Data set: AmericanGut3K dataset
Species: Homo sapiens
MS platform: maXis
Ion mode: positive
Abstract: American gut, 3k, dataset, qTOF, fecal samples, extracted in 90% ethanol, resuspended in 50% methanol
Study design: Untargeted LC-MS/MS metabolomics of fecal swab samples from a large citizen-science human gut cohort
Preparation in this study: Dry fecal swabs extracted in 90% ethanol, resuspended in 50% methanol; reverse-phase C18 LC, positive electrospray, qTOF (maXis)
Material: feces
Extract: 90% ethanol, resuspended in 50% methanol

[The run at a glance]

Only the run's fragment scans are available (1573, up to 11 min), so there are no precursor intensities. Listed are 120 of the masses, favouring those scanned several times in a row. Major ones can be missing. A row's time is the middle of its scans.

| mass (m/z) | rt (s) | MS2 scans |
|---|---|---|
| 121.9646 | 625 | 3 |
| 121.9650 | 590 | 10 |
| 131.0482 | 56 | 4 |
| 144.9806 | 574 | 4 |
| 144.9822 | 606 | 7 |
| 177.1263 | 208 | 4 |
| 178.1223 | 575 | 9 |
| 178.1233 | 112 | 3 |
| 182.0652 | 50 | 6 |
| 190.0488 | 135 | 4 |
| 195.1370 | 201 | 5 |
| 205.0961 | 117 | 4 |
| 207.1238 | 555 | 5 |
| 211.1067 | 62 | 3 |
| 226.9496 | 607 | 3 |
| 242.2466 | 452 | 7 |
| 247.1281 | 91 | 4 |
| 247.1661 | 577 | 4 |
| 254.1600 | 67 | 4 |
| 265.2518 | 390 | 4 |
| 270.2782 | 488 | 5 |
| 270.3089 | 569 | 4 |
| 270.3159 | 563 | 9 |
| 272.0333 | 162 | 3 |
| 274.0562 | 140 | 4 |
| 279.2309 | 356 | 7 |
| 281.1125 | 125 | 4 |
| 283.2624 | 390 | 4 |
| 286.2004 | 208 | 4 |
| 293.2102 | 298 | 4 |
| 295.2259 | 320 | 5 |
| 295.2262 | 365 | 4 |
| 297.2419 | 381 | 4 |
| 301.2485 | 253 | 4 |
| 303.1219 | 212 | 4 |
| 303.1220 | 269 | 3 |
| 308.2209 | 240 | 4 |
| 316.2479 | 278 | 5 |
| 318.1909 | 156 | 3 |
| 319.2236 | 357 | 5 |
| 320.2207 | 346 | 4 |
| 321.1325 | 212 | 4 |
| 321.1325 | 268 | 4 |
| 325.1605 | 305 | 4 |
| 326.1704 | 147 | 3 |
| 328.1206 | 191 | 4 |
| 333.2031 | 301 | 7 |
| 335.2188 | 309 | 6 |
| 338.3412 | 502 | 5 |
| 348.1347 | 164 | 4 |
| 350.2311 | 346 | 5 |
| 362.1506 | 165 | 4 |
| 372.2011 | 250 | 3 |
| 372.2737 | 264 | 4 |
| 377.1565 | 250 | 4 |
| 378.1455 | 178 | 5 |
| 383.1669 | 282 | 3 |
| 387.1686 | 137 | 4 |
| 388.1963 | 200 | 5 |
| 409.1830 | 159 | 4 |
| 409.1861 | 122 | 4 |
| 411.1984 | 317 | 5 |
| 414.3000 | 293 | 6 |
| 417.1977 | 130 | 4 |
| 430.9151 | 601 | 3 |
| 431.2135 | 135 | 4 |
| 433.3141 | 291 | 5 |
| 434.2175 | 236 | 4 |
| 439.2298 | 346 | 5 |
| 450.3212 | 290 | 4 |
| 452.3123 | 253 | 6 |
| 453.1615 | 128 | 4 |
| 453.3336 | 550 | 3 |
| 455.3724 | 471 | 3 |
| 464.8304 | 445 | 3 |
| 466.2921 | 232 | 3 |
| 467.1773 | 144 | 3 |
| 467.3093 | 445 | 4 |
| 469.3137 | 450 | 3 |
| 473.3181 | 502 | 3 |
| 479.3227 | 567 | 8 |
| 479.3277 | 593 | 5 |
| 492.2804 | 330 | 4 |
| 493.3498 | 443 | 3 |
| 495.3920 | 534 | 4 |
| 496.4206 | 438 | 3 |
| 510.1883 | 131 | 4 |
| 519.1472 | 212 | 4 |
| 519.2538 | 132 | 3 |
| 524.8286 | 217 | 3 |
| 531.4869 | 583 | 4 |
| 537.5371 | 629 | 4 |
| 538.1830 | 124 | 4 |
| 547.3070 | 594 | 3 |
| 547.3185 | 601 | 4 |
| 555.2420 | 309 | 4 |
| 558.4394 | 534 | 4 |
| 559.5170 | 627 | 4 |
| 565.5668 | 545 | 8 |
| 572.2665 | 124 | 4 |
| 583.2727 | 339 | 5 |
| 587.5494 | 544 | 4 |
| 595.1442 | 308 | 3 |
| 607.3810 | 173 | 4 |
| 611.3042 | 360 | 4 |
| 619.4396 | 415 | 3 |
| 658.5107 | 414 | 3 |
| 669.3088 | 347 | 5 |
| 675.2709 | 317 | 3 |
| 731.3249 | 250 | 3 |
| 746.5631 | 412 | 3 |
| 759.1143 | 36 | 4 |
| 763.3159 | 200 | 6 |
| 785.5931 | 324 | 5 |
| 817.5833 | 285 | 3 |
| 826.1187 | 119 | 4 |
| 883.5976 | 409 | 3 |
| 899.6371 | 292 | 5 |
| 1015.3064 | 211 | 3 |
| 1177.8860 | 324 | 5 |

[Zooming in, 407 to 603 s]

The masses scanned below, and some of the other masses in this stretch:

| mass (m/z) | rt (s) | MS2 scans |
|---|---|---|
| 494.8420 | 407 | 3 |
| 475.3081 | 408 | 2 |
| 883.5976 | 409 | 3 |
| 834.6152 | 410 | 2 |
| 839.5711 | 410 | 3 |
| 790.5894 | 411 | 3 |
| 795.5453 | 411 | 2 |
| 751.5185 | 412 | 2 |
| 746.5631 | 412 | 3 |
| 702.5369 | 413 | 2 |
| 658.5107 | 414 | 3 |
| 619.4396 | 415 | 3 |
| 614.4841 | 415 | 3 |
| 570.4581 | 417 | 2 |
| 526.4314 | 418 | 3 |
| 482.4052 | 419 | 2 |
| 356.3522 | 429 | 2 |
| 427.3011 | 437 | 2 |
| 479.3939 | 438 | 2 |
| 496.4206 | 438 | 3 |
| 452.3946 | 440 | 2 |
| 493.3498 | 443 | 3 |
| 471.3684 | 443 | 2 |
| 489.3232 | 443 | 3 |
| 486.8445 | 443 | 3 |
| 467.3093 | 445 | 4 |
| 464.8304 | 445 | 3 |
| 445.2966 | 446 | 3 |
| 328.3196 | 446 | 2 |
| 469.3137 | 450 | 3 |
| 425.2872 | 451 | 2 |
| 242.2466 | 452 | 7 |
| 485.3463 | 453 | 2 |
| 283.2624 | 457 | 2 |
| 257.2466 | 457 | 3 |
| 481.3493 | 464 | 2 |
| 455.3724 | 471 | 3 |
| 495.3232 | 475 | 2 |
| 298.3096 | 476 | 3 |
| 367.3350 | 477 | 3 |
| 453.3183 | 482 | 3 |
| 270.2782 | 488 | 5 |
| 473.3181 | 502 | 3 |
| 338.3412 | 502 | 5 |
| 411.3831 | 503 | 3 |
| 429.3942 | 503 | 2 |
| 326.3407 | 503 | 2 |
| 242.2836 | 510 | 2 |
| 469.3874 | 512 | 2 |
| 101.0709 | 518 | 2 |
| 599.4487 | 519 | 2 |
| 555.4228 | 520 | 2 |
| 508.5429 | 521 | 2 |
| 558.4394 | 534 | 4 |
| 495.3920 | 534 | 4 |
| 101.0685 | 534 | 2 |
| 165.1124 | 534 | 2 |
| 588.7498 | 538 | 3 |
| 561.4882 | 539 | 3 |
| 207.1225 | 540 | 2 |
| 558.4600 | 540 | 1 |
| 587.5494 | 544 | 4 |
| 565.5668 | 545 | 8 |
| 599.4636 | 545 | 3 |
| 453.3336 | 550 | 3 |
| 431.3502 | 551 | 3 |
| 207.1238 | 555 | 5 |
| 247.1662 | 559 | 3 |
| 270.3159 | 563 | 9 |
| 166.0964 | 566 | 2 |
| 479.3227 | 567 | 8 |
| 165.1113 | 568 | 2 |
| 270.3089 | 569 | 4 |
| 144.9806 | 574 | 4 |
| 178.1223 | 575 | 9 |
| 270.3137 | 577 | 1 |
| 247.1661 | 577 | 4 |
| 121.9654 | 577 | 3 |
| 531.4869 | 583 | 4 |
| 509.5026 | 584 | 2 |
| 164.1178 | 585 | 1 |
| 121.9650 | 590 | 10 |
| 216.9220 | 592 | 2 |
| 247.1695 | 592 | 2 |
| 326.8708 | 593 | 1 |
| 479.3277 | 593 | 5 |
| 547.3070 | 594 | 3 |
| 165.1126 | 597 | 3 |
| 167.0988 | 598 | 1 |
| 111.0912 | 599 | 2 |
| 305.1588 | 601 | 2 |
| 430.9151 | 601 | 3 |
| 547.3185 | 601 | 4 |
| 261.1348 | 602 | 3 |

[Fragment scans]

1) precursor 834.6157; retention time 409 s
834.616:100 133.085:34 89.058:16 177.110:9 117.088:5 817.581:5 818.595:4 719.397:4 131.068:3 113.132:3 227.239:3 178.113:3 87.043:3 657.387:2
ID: Likely formula C41H84O15 ([M+NH4]+, ion C41H88NO15+). A better scan would help confirm this. Estimated probability 0.70.
Chance of each structure for C41H84O15 [M+NH4]+:
- CCCCCCCCCCCCCOCCOCCOCCOCCOCCOCCOCCOCCOCCOCCOCCOCCOCCOCCO (0.27)
- none of these (0.73)
Annotated peaks:
- 834.616 C41H88NO15+ (precursor)
- 817.581 C41H85O15+
- 133.085 C6H13O3+
- 113.132 C8H17+
- 89.058 C4H9O2+
- 87.043 C4H7O2+

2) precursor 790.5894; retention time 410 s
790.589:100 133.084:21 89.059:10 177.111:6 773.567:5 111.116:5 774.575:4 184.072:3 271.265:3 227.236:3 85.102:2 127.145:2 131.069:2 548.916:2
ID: Likely formula C39H80O14 ([M+NH4]+, ion C39H84NO14+). Estimated probability 0.74.
Chance of each structure for C39H80O14 [M+NH4]+:
- CCCCCCCCCCCCCOCCOCCOCCOCCOCCOCCOCCOCCOCCOCCOCCOCCOCCO (0.43)
- none of these (0.57)
Annotated peaks:
- 790.589 C39H84NO14+ (precursor)
- 227.236 C15H31O+
- 177.111 C8H17O4+
- 133.084 C6H13O3+
- 131.069 C6H11O3+
- 111.116 C8H15+
- 89.059 C4H9O2+
- 85.102 C6H13+

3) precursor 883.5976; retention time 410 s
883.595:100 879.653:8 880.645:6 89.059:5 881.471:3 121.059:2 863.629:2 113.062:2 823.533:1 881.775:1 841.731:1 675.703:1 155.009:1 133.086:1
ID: Best ion formula, uncertain: C43H88NaO16+. Another ion of the same compound would help confirm this.

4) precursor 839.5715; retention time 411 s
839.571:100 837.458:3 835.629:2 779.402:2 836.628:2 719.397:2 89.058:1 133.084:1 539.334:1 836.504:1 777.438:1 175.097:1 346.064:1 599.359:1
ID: Appears at about the same time as scan 1, and the two masses fit one molecule, C41H84O15, as [M+NH4]+ there and [M+Na]+ here. So this ion is probably C41H84NaO15+.

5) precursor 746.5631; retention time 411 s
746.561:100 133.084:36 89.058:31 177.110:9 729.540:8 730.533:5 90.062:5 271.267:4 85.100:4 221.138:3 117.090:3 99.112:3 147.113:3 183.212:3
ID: Likely formula C37H76O13 ([M+NH4]+, ion C37H80NO13+). Estimated probability 0.74.
Chance of each structure for C37H76O13 [M+NH4]+:
- CCCCCCCCCCCCCOCCOCCOCCOCCOCCOCCOCCOCCOCCOCCOCCOCCO (0.19)
- none of these (0.81)
Annotated peaks:
- 746.561 C37H80NO13+ (precursor)
- 221.138 C10H21O5+
- 133.084 C6H13O3+
- 117.090 C6H13O2+
- 89.058 C4H9O2+

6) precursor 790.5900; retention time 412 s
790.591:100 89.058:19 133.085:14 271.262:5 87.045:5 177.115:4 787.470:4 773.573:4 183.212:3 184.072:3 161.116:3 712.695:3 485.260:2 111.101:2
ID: Fragments with one fitting formula: 89.058 C4H9O2+. Commonly read as 89.058 (polyethylene glycol unit), though other structures fit. Formula: undetermined. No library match.

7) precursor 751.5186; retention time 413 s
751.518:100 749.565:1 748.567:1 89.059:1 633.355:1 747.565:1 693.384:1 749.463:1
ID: Comes out with scan 5, and the two masses fit one molecule, C37H76O13, as [M+NH4]+ there and [M+Na]+ here. That would make the ion C37H76NaO13+.

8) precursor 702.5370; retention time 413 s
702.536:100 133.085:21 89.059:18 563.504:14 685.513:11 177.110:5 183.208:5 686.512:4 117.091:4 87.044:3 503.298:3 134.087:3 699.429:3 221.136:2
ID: Likely formula C35H72O12 ([M+NH4]+, ion C35H76NO12+). A better scan would help confirm this. Estimated probability 0.70.
Chance of each structure for C35H72O12 [M+NH4]+:
- CCCCCCCCCCCCCOCCOCCOCCOCCOCCOCCOCCOCCOCCOCCOCCO (0.13)
- CC(C)CCCCCCCCCCOCCOCCOCCOCCOCCOCCOCCOCCOCCOCCOCCO (0.05)
- none of these (0.82)
Annotated peaks:
- 702.536 C35H76NO12+ (precursor)
- 221.136 C10H21O5+
- 177.110 C8H17O4+
- 133.085 C6H13O3+
- 117.091 C6H13O2+
- 89.059 C4H9O2+
- 87.044 C4H7O2+

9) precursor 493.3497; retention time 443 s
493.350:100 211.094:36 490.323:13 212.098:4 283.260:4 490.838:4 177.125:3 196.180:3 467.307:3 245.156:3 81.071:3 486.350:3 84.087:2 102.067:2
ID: Best ion formula, uncertain: C27H50NaO6+. Estimated probability 0.53.
Annotated peaks:
- 493.350 C27H50NaO6+ (precursor)
- 283.260 C18H35O2+
- 211.094 C9H16NaO4+
- 177.125 C10H18NaO+

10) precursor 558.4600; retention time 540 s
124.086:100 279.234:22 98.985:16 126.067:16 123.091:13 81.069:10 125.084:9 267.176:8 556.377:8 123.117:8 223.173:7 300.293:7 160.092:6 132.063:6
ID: Fragments with one fitting formula: 124.086 C6H10N3+, 123.091 C7H11N2+, 81.069 C6H9+. Formula: undetermined. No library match.

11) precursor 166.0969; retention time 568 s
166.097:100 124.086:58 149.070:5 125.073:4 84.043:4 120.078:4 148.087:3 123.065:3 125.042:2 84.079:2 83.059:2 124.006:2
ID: Likely formula C8H11N3O ([M+H]+, ion C8H12N3O+). A better scan would help confirm this. Estimated probability 0.92.
Annotated peaks:
- 166.097 C8H12N3O+ (precursor)
- 149.070 C8H9N2O+
- 124.086 C6H10N3+
- 84.043 C4H6NO+

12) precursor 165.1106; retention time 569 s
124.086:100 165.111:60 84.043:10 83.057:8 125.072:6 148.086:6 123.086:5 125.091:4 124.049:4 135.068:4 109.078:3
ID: Fragments with one fitting formula: 148.086 C8H10N3+, 124.086 C6H10N3+. Formula: undetermined. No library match.

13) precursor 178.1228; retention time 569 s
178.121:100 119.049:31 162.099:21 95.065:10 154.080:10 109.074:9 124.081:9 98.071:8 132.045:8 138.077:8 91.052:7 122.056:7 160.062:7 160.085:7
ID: Ion formula C11H16NO+; adduct and structure open. A better scan would help confirm this.

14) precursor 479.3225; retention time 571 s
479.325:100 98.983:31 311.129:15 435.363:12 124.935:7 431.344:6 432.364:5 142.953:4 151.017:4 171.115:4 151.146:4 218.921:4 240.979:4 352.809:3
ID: Fragments with one fitting formula: 171.115 C13H15+, 151.146 C11H19+. Formula: undetermined. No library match.

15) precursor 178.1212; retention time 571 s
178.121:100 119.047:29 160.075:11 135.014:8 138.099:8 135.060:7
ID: Best ion formula, uncertain: C11H16NO+. A better scan would help confirm this.

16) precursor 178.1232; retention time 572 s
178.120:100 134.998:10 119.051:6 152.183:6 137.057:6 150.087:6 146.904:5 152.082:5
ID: Best ion formula, uncertain: C11H16NO+. A better scan would help confirm this.

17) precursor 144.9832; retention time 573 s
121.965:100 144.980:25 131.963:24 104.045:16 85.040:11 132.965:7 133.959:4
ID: Best ion formula, uncertain: C5H2N2NaS+. A better scan would help confirm this. Some main peaks are unassigned, so the spectrum may be mixed.

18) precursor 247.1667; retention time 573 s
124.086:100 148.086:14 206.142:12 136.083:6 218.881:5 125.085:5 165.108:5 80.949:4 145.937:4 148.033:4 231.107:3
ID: Best ion formula, uncertain: C12H19N6+. A better scan would help confirm this. Estimated probability 0.90.
Annotated peaks:
- 148.086 C8H10N3+
- 124.086 C6H10N3+

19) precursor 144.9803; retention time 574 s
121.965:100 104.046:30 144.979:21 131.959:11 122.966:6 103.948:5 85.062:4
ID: Ion formula C2H7ClO3P+; adduct and structure open. A better scan would help confirm this. Some main peaks are unassigned, so the spectrum may be mixed.

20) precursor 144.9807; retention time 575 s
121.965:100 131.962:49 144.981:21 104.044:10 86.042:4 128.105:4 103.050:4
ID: Ion formula C2H7ClO3P+; adduct and structure open. A better scan would help confirm this. Some main peaks are unassigned, so the spectrum may be mixed.

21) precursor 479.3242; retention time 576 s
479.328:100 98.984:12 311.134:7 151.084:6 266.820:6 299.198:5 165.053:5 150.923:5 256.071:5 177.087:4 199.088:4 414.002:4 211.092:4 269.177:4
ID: Formula: undetermined. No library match.

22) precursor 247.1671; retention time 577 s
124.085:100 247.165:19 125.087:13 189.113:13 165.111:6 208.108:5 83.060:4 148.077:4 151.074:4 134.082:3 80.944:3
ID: Ion formula C12H19N6+; adduct and structure open. A better scan would help confirm this. Some main peaks are unassigned, so the spectrum may be mixed.

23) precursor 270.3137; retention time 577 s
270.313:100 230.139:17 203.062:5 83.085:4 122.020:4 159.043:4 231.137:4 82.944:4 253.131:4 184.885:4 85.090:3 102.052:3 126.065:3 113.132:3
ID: Ion formula C18H40N+; adduct and structure open. A better scan would help confirm this.

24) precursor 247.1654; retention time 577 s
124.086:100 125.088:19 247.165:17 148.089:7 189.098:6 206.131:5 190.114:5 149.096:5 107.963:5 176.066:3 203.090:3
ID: Best ion formula, uncertain: C12H19N6+. A better scan would help confirm this. Estimated probability 0.86.
Annotated peaks:
- 247.165 C12H19N6+ (precursor)
- 124.086 C6H10N3+

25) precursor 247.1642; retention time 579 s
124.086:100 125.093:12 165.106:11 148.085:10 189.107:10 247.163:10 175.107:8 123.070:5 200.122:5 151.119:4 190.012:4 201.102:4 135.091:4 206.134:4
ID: Ion formula C12H19N6+; adduct and structure open. A better scan would help confirm this. Estimated probability 0.95.
Annotated peaks:
- 247.163 C12H19N6+ (precursor)
- 135.091 C8H11N2+
- 124.086 C6H10N3+

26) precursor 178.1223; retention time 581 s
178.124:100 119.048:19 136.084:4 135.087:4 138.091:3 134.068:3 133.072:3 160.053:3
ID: Neutral losses: C3H9N to 119.048. Fragments with one fitting formula: 138.091 C8H12NO+. Formula candidates: C11H16NO+ 0.38. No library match.

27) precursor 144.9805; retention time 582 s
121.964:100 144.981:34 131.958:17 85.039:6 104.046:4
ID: Best ion formula, uncertain: C2H7ClO3P+. A better scan would help confirm this. Some main peaks are unassigned, so the spectrum may be mixed.

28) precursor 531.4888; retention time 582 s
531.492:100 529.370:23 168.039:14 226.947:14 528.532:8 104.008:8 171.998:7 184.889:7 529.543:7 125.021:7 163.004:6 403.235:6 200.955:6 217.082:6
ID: Fragments with one fitting formula: 168.039 C6H6N3O3+. Formula: undetermined. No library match.

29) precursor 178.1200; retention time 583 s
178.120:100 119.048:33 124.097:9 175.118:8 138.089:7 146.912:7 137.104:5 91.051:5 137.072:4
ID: Best ion formula, uncertain: C9H17NNaO+. A better scan would help confirm this.

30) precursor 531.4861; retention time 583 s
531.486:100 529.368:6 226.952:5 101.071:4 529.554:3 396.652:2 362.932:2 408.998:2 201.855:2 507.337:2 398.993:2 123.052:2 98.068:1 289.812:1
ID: Best ion formula, uncertain: C32H64N2NaO2+. Another ion of the same compound would help confirm this.

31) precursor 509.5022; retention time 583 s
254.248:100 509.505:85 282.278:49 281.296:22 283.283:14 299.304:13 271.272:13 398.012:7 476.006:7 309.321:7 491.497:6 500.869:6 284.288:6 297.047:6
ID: Formula candidates: C32H65N2O2+ 0.28. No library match.

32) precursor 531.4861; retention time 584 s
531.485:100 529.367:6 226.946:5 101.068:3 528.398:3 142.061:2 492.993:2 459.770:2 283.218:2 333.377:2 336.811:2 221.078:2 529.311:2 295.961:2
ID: Best ion formula, uncertain: C32H64N2NaO2+. Another ion of the same compound would help confirm this.

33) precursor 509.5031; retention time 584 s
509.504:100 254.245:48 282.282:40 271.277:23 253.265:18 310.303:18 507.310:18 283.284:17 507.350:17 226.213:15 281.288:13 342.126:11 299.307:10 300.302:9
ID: Best ion formula, uncertain: C32H65N2O2+. A better scan would help confirm this.

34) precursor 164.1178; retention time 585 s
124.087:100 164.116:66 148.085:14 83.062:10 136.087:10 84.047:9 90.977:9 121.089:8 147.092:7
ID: Likely formula C9H13N3 ([M+H]+, ion C9H14N3+). A better scan would help confirm this. Estimated probability 0.83.
Annotated peaks:
- 164.116 C9H14N3+ (precursor)
- 148.085 C8H10N3+
- 147.092 C9H11N2+
- 124.087 C6H10N3+

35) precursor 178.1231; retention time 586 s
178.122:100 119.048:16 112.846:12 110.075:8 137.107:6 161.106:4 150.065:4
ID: Best ion formula, uncertain: C11H16NO+.

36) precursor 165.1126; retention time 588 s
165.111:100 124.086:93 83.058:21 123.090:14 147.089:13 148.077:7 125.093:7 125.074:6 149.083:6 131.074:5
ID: Best ion formula, uncertain: C8H13N4+. A better scan would help confirm this. Estimated probability 0.79.
Annotated peaks:
- 165.111 C8H13N4+ (precursor)
- 124.086 C6H10N3+

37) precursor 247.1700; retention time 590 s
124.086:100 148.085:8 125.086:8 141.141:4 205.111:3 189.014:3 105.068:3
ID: Best ion formula, uncertain: C16H23O2+. A better scan would help confirm this. Some main peaks are unassigned, so the spectrum may be mixed.

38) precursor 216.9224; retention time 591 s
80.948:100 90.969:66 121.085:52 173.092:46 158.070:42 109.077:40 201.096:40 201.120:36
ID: Best ion formula, uncertain: C5H4Cl3O3+. A better scan would help confirm this.

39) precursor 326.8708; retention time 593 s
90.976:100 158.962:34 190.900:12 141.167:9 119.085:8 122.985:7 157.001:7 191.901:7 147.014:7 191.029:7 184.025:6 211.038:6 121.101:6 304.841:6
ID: Reads as inorganic or metal-containing ion. A better scan would help confirm this. Estimated probability 0.75.

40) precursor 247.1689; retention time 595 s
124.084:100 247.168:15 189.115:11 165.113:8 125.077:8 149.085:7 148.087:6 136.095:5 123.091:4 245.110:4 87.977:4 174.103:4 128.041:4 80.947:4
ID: Best ion formula, uncertain: C16H23O2+. A better scan would help confirm this. Some main peaks are unassigned, so the spectrum may be mixed.

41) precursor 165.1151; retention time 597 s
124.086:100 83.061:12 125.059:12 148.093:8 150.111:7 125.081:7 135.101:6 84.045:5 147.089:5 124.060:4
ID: Formula: undetermined. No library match.

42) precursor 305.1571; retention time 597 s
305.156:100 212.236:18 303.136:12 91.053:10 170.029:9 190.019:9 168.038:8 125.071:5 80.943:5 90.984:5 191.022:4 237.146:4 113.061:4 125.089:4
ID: Fragments with one fitting formula: 91.053 C7H7+. Commonly read as 91.053 (benzyl or tropylium), though other structures fit. Formula: undetermined. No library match.

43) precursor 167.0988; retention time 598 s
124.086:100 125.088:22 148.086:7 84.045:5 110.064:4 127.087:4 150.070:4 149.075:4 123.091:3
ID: Formula: undetermined. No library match.

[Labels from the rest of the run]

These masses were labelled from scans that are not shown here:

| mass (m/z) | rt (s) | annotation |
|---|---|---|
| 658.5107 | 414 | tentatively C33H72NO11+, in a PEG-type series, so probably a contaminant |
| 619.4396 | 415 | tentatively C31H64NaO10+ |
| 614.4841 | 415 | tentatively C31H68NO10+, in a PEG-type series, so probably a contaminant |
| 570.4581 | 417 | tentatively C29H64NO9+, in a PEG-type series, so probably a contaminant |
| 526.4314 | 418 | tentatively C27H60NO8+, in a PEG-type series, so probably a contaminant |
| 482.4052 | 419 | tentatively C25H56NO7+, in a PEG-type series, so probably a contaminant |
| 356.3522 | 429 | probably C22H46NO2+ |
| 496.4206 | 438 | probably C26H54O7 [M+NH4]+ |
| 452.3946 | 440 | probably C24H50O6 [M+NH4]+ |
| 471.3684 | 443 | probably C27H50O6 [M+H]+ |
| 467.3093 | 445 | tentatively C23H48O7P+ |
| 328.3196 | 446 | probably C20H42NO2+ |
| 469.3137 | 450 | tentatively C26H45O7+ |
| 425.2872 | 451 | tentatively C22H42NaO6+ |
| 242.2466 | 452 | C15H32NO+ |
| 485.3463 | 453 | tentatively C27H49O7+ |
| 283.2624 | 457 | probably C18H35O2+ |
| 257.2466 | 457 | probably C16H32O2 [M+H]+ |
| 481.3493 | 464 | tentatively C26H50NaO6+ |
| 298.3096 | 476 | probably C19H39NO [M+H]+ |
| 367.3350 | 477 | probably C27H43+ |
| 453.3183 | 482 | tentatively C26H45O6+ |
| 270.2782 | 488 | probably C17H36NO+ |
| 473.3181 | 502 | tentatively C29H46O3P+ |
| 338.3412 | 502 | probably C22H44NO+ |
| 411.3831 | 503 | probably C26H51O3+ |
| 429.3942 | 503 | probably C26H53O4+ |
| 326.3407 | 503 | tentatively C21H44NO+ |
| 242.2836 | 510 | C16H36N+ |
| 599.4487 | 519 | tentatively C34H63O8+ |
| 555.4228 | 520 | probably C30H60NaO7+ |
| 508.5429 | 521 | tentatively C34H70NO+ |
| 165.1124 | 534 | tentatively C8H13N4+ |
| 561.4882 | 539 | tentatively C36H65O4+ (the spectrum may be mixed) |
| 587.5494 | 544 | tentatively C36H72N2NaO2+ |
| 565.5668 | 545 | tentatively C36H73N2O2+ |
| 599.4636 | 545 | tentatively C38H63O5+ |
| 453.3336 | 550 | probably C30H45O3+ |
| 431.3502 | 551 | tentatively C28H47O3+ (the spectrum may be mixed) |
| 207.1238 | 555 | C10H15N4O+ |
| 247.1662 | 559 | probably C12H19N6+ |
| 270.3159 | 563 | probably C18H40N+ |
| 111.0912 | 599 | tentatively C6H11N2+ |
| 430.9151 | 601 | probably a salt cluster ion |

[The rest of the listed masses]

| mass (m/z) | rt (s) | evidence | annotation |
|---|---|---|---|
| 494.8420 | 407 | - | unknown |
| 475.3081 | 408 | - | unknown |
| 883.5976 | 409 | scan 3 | tentatively C43H88NaO16+ |
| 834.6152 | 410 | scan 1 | probably C41H84O15 [M+NH4]+, in a PEG-type series, so probably a contaminant |
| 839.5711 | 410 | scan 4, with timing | probably [M+Na]+ of the molecule that gives 834.6152 (C41H84O15), in a PEG-type series, so probably a contaminant |
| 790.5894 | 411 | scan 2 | probably C39H80O14 [M+NH4]+, in a PEG-type series, so probably a contaminant |
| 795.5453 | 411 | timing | probably [M+Na]+ of the molecule that gives 790.5894 (C39H80O14), in a PEG-type series, so probably a contaminant |
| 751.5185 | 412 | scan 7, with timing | probably [M+Na]+ of the molecule that gives 746.5631 (C37H76O13), in a PEG-type series, so probably a contaminant |
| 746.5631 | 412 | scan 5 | probably C37H76O13 [M+NH4]+, in a PEG-type series, so probably a contaminant |
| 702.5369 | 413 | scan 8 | probably C35H72O12 [M+NH4]+, in a PEG-type series, so probably a contaminant |
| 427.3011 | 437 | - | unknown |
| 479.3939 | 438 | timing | probably [M+H]+ of the molecule that gives 496.4206 (C26H54O7) |
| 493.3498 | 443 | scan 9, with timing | probably [M+Na]+ of the molecule that gives 471.3684 (C27H50O6) |
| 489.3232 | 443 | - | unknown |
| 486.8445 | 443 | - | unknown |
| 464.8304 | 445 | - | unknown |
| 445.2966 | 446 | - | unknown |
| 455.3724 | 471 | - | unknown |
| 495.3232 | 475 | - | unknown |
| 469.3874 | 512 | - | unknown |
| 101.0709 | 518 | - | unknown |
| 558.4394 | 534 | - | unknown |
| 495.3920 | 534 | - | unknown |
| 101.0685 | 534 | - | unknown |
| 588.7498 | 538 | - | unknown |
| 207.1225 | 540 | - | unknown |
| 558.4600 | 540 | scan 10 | unknown |
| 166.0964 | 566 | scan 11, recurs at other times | probably C8H11N3O [M+H]+ (perhaps background, or a peak's tail) |
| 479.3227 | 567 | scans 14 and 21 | unknown |
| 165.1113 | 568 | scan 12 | unknown |
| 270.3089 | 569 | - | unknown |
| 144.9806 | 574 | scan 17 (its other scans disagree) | tentatively C5H2N2NaS+ (the spectrum may be mixed) |
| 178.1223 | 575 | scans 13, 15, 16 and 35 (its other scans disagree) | probably C11H16NO+ |
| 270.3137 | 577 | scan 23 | probably C18H40N+ |
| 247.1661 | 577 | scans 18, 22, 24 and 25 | tentatively C12H19N6+ |
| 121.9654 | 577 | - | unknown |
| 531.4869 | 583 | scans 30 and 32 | tentatively C32H64N2NaO2+ |
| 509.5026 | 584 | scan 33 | tentatively C32H65N2O2+ |
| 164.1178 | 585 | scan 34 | probably C9H13N3 [M+H]+ |
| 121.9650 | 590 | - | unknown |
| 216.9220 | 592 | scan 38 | tentatively C5H4Cl3O3+ |
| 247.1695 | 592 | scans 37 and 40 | tentatively C16H23O2+ (the spectrum may be mixed) |
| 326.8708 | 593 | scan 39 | probably an inorganic or metal-containing ion |
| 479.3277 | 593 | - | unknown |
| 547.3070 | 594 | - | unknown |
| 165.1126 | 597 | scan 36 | tentatively C8H13N4+ |
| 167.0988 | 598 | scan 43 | unknown |
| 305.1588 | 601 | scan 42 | unknown |
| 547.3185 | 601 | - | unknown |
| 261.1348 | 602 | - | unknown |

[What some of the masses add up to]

- At 410 s, 2 masses probably come from one molecule, C41H84O15, in a PEG-type series, so probably a contaminant: 834.6152 [M+NH4]+ and 839.5711 [M+Na]+.
- At 411 s, 2 masses probably come from one molecule, C39H80O14, in a PEG-type series, so probably a contaminant: 790.5894 [M+NH4]+ and 795.5453 [M+Na]+.
- At 412 s, 2 masses probably come from one molecule, C37H76O13, in a PEG-type series, so probably a contaminant: 746.5631 [M+NH4]+ and 751.5185 [M+Na]+.
- At 438 s, 2 masses probably come from one molecule, C26H54O7: 496.4206 [M+NH4]+ and 479.3939 [M+H]+.
- At 443 s, 2 masses probably come from one molecule, C27H50O6: 471.3684 [M+H]+ and 493.3498 [M+Na]+.